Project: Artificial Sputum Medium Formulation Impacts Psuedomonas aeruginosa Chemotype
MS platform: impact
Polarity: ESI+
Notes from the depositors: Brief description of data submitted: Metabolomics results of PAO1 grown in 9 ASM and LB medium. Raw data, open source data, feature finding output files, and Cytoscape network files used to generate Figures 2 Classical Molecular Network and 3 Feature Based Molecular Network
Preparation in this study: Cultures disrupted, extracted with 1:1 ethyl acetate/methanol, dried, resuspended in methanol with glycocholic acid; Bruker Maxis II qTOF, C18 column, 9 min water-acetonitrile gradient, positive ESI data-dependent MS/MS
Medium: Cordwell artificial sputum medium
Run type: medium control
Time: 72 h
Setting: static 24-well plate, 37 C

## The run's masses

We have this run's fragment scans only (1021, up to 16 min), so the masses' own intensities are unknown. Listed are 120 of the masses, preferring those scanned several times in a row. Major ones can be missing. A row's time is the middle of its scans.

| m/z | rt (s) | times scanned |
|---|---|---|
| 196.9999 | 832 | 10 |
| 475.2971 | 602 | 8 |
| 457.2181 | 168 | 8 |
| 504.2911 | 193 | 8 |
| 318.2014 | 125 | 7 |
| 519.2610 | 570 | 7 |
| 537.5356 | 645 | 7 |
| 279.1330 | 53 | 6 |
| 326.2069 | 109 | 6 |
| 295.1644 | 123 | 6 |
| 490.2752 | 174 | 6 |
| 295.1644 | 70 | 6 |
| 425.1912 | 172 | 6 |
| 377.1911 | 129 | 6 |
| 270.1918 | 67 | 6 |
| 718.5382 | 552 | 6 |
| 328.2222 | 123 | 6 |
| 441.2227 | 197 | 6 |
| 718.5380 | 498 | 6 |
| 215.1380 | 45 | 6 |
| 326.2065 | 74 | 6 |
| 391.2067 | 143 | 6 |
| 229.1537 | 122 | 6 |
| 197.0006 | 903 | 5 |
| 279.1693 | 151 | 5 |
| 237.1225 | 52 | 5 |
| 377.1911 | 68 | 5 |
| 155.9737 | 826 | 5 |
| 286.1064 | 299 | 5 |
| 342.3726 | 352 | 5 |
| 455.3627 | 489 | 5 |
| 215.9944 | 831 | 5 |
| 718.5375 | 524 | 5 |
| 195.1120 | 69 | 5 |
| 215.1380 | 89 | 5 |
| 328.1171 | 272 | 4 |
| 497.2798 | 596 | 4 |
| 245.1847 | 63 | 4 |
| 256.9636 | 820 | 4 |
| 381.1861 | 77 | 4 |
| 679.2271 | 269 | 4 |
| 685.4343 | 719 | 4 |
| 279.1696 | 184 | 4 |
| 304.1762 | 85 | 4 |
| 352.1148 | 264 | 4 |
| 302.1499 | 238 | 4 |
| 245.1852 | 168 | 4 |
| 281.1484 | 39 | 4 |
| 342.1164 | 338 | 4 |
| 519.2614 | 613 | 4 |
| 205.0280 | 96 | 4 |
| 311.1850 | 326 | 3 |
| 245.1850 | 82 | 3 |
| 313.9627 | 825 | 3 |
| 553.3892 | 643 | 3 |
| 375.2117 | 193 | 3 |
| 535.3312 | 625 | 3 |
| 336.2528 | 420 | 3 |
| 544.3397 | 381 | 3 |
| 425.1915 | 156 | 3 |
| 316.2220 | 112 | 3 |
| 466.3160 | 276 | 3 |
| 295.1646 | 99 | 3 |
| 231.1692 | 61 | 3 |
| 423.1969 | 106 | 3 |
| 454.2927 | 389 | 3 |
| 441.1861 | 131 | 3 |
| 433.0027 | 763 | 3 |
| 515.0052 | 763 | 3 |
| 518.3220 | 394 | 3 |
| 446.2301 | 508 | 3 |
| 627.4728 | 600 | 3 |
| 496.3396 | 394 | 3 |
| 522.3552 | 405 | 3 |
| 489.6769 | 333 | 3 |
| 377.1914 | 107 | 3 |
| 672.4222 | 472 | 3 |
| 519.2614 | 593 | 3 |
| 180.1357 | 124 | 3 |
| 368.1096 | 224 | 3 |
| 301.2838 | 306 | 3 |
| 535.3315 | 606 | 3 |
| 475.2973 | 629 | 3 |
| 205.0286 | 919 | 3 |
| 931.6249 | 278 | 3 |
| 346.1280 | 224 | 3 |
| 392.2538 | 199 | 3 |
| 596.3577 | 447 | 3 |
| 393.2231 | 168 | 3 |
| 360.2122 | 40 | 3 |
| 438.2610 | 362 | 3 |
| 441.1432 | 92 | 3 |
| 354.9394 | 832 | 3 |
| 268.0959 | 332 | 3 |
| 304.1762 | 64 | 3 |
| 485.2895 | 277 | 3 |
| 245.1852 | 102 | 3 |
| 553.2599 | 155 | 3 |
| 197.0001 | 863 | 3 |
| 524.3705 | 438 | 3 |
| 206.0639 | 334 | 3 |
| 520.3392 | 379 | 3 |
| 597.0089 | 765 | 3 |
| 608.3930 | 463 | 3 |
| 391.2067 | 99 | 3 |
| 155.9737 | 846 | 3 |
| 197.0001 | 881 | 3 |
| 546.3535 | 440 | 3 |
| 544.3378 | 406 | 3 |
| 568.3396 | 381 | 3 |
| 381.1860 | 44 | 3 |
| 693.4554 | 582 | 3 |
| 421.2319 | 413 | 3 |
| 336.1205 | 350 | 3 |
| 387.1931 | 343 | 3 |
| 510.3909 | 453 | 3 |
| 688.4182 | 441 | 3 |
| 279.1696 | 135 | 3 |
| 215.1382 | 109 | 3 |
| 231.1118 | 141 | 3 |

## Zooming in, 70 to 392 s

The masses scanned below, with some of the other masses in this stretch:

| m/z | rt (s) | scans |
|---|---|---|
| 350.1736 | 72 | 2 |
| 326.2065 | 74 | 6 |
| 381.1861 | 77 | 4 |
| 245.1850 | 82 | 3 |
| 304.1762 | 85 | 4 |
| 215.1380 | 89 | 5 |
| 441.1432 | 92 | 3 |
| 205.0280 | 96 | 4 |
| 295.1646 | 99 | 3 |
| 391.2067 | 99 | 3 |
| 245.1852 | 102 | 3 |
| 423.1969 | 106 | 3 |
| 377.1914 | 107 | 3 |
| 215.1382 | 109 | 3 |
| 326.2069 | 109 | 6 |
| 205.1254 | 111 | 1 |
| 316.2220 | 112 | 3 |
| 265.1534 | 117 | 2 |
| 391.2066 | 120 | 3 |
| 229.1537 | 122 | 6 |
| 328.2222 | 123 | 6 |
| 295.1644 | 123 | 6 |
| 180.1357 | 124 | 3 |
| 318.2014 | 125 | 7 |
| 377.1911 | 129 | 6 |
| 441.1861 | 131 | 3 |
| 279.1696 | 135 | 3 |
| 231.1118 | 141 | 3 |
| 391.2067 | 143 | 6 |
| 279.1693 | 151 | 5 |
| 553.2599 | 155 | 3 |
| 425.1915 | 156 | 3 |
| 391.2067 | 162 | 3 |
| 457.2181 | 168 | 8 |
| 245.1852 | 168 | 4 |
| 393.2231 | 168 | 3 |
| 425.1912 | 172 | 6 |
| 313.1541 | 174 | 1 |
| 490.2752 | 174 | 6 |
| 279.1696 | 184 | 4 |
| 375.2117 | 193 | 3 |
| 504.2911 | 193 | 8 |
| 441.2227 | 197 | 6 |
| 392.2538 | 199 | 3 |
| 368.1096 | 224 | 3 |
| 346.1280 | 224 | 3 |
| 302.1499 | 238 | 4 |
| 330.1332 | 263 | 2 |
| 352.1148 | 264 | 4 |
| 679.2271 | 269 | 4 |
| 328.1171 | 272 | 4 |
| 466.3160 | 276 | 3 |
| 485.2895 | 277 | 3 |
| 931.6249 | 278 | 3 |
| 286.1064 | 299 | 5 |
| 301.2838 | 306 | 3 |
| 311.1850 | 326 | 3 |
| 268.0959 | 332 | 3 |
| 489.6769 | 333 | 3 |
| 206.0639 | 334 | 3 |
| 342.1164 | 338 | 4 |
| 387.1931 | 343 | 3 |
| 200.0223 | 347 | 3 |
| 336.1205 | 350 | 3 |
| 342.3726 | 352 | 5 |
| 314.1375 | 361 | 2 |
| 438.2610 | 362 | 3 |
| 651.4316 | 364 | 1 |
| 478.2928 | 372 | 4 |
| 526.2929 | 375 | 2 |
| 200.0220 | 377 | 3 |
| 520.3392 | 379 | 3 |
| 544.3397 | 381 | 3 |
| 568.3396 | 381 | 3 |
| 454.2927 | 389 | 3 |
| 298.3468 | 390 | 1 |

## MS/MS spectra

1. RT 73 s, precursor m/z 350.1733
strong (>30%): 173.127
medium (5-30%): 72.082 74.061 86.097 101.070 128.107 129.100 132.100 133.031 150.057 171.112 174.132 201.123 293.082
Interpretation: Tentatively Thr-Val-Met, CSCCC(NC(=O)C(NC(=O)C(N)C(C)O)C(C)C)C(=O)O or a related isomer (C14H27N3O5S, [M+H]+). Likely class: Carboxylic acids and derivatives.
Peak formulas, by exact mass: 74.061 C3H8NO+; 86.097 C5H12N+; 101.070 C4H9N2O+; 128.107 C7H14NO+; 133.031 C5H9O2S+; 171.112 C8H15N2O2+ (loss of C6H13NO3S); 173.127 C8H17N2O2+ (loss of C6H11NO3S); 201.123 C9H17N2O3+ (loss of C5H11NO2S)

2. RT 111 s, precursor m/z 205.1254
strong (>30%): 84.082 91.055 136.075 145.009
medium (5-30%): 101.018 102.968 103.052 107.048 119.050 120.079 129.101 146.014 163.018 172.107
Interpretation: Formula: undetermined. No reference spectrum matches.

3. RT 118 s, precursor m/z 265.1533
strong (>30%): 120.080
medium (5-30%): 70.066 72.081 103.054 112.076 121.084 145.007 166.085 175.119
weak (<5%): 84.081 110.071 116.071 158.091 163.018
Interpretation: Likely formula C14H20N2O3 ([M+H]+, ion C14H21N2O3+). Likely class: Carboxylic acids and derivatives.
Peak formulas, by exact mass: 70.066 C4H8N+ (loss of C10H13NO3); 72.081 C4H10N+ (loss of C10H11NO3); 84.081 C5H10N+ (loss of C9H11NO3); 103.054 C8H7+ (loss of C6H14N2O3); 112.076 C6H10NO+ (loss of C8H11NO2); 116.071 C5H10NO2+ (loss of C9H11NO); 120.080 C8H10N+ (loss of C6H11NO3); 166.085 C9H12NO2+ (loss of C5H9NO)
Chance of each structure for C14H20N2O3 [M+H]+: Valylphenylalanine, CC(C)C(N)C(=O)NC(Cc1ccccc1)C(=O)O, p=0.10; something else, p=0.90

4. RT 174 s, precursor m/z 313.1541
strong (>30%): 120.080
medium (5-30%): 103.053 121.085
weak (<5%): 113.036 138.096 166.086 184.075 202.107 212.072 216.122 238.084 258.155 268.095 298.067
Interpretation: [M+H]+ of C18H20N2O3; probably Phe-Phe, NC(Cc1ccccc1)C(=O)NC(Cc1ccccc1)C(=O)O or a near isomer.
Peak formulas, by exact mass: 103.053 C8H7+; 120.080 C8H10N+ (loss of C10H11NO3); 166.086 C9H12NO2+ (loss of C9H9NO)

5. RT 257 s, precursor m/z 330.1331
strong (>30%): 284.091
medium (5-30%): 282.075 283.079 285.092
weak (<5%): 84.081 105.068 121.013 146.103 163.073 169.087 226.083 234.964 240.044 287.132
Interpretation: Likely formula C18H19NO5 ([M+H]+, ion C18H20NO5+).
Peak formulas, by exact mass: 121.013 C3H5O5+; 282.075 C16H12NO4+; 284.091 C16H14NO4+ (loss of C2H6O)

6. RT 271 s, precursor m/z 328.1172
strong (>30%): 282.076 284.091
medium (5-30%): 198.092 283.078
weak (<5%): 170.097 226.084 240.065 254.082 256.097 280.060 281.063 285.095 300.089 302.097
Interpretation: Likely formula C18H17NO5 ([M+H]+, ion C18H18NO5+).
Peak formulas, by exact mass: 198.092 C13H12NO+ (loss of C5H6O4); 282.076 C16H12NO4+ (loss of C2H6O); 284.091 C16H14NO4+ (loss of C2H4O)

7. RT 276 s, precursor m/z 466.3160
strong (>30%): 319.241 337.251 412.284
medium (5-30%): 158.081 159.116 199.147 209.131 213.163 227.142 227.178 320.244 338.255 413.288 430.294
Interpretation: [M+H]+, C26H43NO6, CC(CCC(O)=NCC(=O)O)C1CCC2C3C(O)CC4CC(O)CCC4(C)C3CC(O)C12C, glycocholic acid [level 2] No standard was run, so an isomer is possible.
Peak formulas, by exact mass: 158.081 C7H12NO3+ (piece *C(C)CCC(O)=NCC(=O)O); 159.116 C12H15+; 199.147 C15H19+; 209.131 C16H17+; 213.163 C16H21+; 227.142 C16H19O+; 227.178 C17H23+; 319.241 C24H31+; 337.251 C24H33O+; 412.284 C26H38NO3+ (loss of 3 H2O); 430.294 C26H40NO4+ (loss of 2 H2O)

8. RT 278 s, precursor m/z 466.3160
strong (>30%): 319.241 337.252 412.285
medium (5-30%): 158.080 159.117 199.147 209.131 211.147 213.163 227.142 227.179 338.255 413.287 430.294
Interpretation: [M+H]+ of glycocholic acid (C26H43NO6); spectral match. CC(CCC(O)=NCC(=O)O)C1CCC2C3C(O)CC4CC(O)CCC4(C)C3CC(O)C12C The isomer glycohyocholic acid (CC(CCC(=O)NCC(=O)O)C1CCC2C3C(O)C(O)C4CC(O)CCC4(C)C3CCC12C) fits about as well.
Peak formulas, by exact mass: 158.080 C7H12NO3+; 159.117 C12H15+; 199.147 C15H19+; 209.131 C16H17+; 211.147 C16H19+; 213.163 C16H21+; 227.142 C16H19O+; 227.179 C17H23+; 319.241 C24H31+; 337.252 C24H33O+; 412.285 C26H38NO3+ (loss of 3 H2O); 430.294 C26H40NO4+ (loss of 2 H2O)

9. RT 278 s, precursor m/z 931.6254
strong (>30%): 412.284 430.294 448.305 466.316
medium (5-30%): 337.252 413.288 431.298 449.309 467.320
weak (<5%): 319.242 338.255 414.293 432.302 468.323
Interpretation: Appears at about the same time as scan 7, and together they fit one molecule, C26H43NO6, as [M+H]+ there and [2M+H]+ here. The ion is then C52H87N2O12+.
Peak formulas, by exact mass: 337.252 C24H33O+; 412.284 C26H38NO3+; 430.294 C26H40NO4+; 448.305 C26H42NO5+; 466.316 C26H44NO6+

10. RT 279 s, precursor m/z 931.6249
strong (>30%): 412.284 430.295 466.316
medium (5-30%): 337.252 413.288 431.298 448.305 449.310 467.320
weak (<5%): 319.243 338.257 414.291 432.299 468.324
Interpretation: Appears at about the same time as scan 7, and the two masses fit one molecule, C26H43NO6, as [M+H]+ there and [2M+H]+ here. That would make the ion C52H87N2O12+.
Peak formulas, by exact mass: 337.252 C24H33O+; 412.284 C26H38NO3+; 430.295 C26H40NO4+; 448.305 C26H42NO5+; 466.316 C26H44NO6+

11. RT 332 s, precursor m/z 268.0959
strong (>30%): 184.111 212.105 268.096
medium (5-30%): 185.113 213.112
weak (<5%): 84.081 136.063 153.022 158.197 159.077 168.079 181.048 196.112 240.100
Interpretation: Ion formula C16H14NO3+; adduct and structure open. Likely class: Coumarins and derivatives.
Peak formulas, by exact mass: 184.111 C13H14N+ (loss of C3O3); 196.112 C14H14N+ (loss of C2O3); 212.105 C14H14NO+ (loss of C2O2); 240.100 C15H14NO2+ (loss of CO); 268.096 C16H14NO3+ (precursor)

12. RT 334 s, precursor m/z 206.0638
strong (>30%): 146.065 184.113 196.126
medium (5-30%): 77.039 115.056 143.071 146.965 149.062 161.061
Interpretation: By mass alone: 77.039 C6H5+. Formula: undetermined. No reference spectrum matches.

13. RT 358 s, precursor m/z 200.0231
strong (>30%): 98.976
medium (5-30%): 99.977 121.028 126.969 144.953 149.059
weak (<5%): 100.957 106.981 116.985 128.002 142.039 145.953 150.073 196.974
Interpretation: Reads as inorganic or metal-containing ion.

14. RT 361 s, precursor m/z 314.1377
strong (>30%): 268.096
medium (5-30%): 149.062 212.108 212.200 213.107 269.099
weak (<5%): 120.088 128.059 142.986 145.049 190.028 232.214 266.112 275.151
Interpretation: Tentatively Coumarin 314, CCOC(=O)c1cc2cc3c4c(c2oc1=O)CCCN4CCC3 (C18H19NO4, [M+H]+). This scan alone may not settle the call.
Peak formulas, by exact mass: 145.049 C6H9O4+ (loss of C12H11N); 268.096 C16H14NO3+ (loss of C2H6O)
Chance of each structure for C18H19NO4 [M+H]+: Coumarin 314, CCOC(=O)c1cc2cc3c4c(c2oc1=O)CCCN4CCC3, p=0.53; something else, p=0.47

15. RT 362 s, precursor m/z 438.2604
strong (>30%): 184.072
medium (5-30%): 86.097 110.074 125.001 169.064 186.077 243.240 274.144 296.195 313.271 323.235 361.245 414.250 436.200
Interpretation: A weak lead: LPC 12:1 or its isomer PC O-12:1, C20H40NO7P, [M+H]+.
Peak formulas, by exact mass: 86.097 C5H12N+; 169.064 C12H9O+; 184.072 C5H15NO4P+; 323.235 C16H36O4P+ (loss of C4H5NO3)

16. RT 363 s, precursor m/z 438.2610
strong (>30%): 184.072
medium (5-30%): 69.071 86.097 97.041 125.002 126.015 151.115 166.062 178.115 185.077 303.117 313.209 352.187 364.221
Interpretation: Best ion formula, uncertain: C20H41NO7P+.
Peak formulas, by exact mass: 69.071 C5H9+; 86.097 C5H12N+; 166.062 C5H13NO3P+; 184.072 C5H15NO4P+; 352.187 C15H31NO6P+ (loss of C5H10O)

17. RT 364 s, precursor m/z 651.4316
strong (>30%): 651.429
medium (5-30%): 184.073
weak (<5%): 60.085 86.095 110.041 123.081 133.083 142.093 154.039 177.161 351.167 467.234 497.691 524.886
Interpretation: By mass alone: 123.081 C8H11O+, 86.095 C5H12N+. Formula: undetermined. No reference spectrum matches.

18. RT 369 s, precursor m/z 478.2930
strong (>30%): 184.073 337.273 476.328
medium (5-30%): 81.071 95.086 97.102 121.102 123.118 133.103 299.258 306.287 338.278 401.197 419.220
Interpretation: Ion formula C23H45NO7P+; adduct and structure open. Likely class: Glycerophospholipids.
Peak formulas, by exact mass: 81.071 C6H9+; 95.086 C7H11+; 97.102 C7H13+; 123.118 C9H15+; 184.073 C5H15NO4P+; 299.258 C18H35O3+ (loss of C5H10NO4P); 337.273 C21H37O3+ (loss of C2H8NO4P); 419.220 C20H36O7P+ (loss of C3H9N)

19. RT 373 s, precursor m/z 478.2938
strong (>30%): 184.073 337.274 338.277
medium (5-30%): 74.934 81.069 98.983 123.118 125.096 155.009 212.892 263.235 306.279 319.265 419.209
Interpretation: Best ion formula, uncertain: C23H45NO7P+.
Peak formulas, by exact mass: 81.069 C6H9+; 125.096 C8H13O+; 184.073 C5H15NO4P+; 263.235 C18H31O+; 306.279 C20H36NO+ (loss of C3H9O6P); 337.274 C21H37O3+ (loss of C2H8NO4P)

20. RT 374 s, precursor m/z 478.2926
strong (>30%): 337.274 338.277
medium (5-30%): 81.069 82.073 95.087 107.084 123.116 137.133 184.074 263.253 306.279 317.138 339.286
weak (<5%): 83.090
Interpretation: Ion formula C23H45NO7P+; adduct and structure open. Likely class: Glycerophospholipids.
Peak formulas, by exact mass: 81.069 C6H9+; 123.116 C9H15+; 306.279 C20H36NO+ (loss of C3H9O6P); 337.274 C21H37O3+ (loss of C2H8NO4P)

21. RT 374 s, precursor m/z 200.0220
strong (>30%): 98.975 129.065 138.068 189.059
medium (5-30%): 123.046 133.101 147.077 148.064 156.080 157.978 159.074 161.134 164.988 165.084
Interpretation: Reads as inorganic or metal-containing ion. This scan alone may not settle the call.

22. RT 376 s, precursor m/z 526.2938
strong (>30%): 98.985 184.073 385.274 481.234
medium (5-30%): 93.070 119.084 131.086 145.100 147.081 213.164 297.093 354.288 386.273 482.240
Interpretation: Best ion formula, uncertain: C27H45NO7P+.
Peak formulas, by exact mass: 93.070 C7H9+; 98.985 H4O4P+; 131.086 C10H11+; 145.100 C11H13+; 147.081 C10H11O+; 184.073 C5H15NO4P+; 213.164 C16H21+; 385.274 C25H37O3+ (loss of C2H8NO4P); 481.234 C25H38O7P+ (loss of C2H7N)

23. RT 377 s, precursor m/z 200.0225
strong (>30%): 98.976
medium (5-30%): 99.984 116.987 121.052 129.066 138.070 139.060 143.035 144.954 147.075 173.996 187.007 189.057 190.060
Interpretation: Reads as inorganic or metal-containing ion. This scan alone may not settle the call.

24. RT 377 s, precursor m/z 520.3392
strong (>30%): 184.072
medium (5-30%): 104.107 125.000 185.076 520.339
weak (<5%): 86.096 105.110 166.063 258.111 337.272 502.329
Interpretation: LPC 18:2, C26H50NO7P, [M+H]+; lysophosphatidylcholine by its class-specific fragments. Double-bond position and branching are not determined.
Peak formulas, by exact mass: 104.107 C5H14NO+; 125.000 C2H6O4P+; 184.072 C5H15NO4P+; 520.339 C26H51NO7P+ (precursor)

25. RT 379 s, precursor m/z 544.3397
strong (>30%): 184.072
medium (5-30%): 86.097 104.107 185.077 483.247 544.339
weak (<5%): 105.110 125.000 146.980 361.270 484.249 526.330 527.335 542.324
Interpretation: Likely the lipid LPC 20:4 (C28H50NO7P, [M+H]+).
Peak formulas, by exact mass: 86.097 C5H12N+; 104.107 C5H14NO+; 125.000 C2H6O4P+; 184.072 C5H15NO4P+; 526.330 C28H49NO6P+ (loss of H2O); 544.339 C28H51NO7P+ (precursor)

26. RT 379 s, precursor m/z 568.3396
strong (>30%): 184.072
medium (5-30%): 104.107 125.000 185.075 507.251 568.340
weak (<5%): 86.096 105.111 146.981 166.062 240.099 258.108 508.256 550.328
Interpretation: Likely the lipid LPC 22:6 (C30H50NO7P, [M+H]+).
Peak formulas, by exact mass: 104.107 C5H14NO+; 125.000 C2H6O4P+; 184.072 C5H15NO4P+; 550.328 C30H49NO6P+ (loss of H2O); 568.340 C30H51NO7P+ (precursor)

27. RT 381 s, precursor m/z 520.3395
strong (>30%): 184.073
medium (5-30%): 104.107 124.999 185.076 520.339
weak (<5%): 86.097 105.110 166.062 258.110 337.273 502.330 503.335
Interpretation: Level 3: LPC 18:2 | C26H50NO7P | [M+H]+.
Peak formulas, by exact mass: 104.107 C5H14NO+; 124.999 C2H6O4P+; 184.073 C5H15NO4P+; 520.339 C26H51NO7P+ (precursor)

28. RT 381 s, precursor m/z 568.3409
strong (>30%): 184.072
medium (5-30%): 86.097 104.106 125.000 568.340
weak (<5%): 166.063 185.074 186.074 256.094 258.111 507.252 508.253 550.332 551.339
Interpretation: Level 3: LPC 22:6 | C30H50NO7P | [M+H]+. Double-bond position and branching are not determined.
Peak formulas, by exact mass: 86.097 C5H12N+; 104.106 C5H14NO+; 125.000 C2H6O4P+; 184.072 C5H15NO4P+; 550.332 C30H49NO6P+ (loss of H2O)

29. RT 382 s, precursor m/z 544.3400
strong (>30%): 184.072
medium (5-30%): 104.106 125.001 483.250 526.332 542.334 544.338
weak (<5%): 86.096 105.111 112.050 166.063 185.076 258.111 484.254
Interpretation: LPC 20:4, C28H50NO7P, [M+H]+; lysophosphatidylcholine by its class-specific fragments.
Peak formulas, by exact mass: 104.106 C5H14NO+; 184.072 C5H15NO4P+

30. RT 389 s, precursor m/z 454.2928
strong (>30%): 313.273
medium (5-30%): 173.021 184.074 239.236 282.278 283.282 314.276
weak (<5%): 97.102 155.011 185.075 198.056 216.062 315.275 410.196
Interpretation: Ion formula C21H45NO7P+; adduct and structure open. Likely class: Glycerophospholipids.
Peak formulas, by exact mass: 155.011 C3H8O5P+; 173.021 C3H10O6P+; 184.074 C5H15NO4P+; 239.236 C16H31O+; 282.278 C18H36NO+ (loss of C3H9O6P); 313.273 C19H37O3+ (loss of C2H8NO4P)

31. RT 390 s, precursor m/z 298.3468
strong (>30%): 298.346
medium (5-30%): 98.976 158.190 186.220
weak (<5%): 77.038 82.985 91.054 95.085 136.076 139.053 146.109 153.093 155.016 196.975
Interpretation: Best ion formula, uncertain: C20H44N+.

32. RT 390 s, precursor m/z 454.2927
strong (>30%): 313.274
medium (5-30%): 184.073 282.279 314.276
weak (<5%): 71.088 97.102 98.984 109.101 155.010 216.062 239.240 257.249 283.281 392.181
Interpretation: Ion formula C21H45NO7P+; adduct and structure open. Likely class: Glycerophospholipids.
Peak formulas, by exact mass: 184.073 C5H15NO4P+; 282.279 C18H36NO+ (loss of C3H9O6P); 313.274 C19H37O3+ (loss of C2H8NO4P)

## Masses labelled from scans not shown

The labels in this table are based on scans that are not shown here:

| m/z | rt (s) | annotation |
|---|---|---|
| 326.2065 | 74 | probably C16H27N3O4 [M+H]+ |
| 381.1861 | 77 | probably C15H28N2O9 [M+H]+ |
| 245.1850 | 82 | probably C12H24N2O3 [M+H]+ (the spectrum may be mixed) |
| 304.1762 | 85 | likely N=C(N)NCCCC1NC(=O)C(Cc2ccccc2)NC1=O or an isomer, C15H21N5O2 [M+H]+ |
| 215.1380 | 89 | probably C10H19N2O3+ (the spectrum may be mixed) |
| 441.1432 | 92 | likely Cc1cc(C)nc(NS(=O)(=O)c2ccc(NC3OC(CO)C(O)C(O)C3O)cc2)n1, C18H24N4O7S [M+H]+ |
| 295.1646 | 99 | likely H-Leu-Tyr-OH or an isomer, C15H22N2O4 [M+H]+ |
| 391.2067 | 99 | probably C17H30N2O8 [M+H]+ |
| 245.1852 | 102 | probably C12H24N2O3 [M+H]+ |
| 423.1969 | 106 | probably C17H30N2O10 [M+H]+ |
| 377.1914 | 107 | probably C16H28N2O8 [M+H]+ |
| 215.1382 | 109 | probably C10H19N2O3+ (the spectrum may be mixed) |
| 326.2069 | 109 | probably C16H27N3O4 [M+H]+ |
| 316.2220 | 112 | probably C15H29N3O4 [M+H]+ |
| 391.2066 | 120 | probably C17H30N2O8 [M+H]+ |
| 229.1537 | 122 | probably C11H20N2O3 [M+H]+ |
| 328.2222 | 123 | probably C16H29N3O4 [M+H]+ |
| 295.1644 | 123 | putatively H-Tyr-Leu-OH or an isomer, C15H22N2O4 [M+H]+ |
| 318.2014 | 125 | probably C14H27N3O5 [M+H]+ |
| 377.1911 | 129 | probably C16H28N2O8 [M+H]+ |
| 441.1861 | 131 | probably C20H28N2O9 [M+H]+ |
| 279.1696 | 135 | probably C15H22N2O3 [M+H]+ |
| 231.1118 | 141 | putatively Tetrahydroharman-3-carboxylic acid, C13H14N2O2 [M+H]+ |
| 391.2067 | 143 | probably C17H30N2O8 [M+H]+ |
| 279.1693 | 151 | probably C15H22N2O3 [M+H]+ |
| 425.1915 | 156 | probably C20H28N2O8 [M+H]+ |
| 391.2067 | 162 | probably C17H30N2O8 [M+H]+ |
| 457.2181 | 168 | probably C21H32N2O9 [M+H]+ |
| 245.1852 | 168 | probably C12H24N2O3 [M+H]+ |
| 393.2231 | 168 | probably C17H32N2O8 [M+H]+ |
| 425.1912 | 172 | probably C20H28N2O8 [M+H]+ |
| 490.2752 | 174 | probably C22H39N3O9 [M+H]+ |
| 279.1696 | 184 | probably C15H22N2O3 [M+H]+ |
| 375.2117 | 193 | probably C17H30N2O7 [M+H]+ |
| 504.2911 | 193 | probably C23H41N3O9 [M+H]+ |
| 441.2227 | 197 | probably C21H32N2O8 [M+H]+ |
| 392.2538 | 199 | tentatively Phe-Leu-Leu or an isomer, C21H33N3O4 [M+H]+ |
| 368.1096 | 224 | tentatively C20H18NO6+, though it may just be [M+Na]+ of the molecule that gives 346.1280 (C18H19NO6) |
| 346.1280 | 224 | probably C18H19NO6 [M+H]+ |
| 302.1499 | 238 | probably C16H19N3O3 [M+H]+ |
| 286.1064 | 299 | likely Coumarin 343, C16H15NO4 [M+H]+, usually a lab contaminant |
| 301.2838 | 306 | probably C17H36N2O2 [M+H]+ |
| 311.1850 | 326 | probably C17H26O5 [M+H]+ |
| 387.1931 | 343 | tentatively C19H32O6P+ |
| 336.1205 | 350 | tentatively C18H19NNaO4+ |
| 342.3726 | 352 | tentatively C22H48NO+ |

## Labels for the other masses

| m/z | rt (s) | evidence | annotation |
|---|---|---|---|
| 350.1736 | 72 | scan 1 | tentatively Thr-Val-Met or an isomer, C14H27N3O5S [M+H]+ |
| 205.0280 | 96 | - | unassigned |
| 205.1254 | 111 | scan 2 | unassigned |
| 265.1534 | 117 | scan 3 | probably C14H20N2O3 [M+H]+ |
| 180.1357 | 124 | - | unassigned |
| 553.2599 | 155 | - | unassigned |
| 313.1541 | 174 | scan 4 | likely Phe-Phe or an isomer, C18H20N2O3 [M+H]+ |
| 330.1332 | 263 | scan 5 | probably C18H19NO5 [M+H]+ |
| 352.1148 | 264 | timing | probably [M+Na]+ of the molecule that gives 330.1332 (C18H19NO5) |
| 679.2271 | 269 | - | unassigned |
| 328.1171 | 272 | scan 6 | probably C18H17NO5 [M+H]+ |
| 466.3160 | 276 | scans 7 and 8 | putatively glycocholic acid, C26H43NO6 [M+H]+ |
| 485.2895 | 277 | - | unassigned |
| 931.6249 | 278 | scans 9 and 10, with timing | probably [2M+H]+ of the molecule that gives 466.3160 (putatively glycocholic acid) |
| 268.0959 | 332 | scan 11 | C16H14NO3+ |
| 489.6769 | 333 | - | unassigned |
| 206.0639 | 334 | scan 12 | unassigned |
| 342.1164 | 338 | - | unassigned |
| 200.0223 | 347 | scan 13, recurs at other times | probably an inorganic or metal-containing ion (perhaps background, or a peak's tail) |
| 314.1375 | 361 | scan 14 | tentatively Coumarin 314, C18H19NO4 [M+H]+, usually a lab contaminant |
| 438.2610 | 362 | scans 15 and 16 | tentatively LPC 12:1 or its isomer PC O-12:1, C20H40NO7P [M+H]+ |
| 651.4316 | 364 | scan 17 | unassigned |
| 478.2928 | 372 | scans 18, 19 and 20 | C23H45NO7P+ |
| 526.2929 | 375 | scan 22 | tentatively C27H45NO7P+ |
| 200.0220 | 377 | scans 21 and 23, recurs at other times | probably an inorganic or metal-containing ion (perhaps background, or a peak's tail) |
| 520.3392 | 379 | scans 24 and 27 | LPC 18:2, C26H50NO7P [M+H]+ |
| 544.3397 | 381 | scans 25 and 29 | likely LPC 20:4, C28H50NO7P [M+H]+ |
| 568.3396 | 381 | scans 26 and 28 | likely LPC 22:6, C30H50NO7P [M+H]+ |
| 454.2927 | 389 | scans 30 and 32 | C21H45NO7P+ |
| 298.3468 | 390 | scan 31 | tentatively C20H44N+ |

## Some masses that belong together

- At 263 s, 2 masses probably come from one molecule, C18H19NO5: 330.1332 [M+H]+ and 352.1148 [M+Na]+.
- At 276 s, 2 masses probably come from one molecule, putatively glycocholic acid (C26H43NO6): 466.3160 [M+H]+ and 931.6249 [2M+H]+.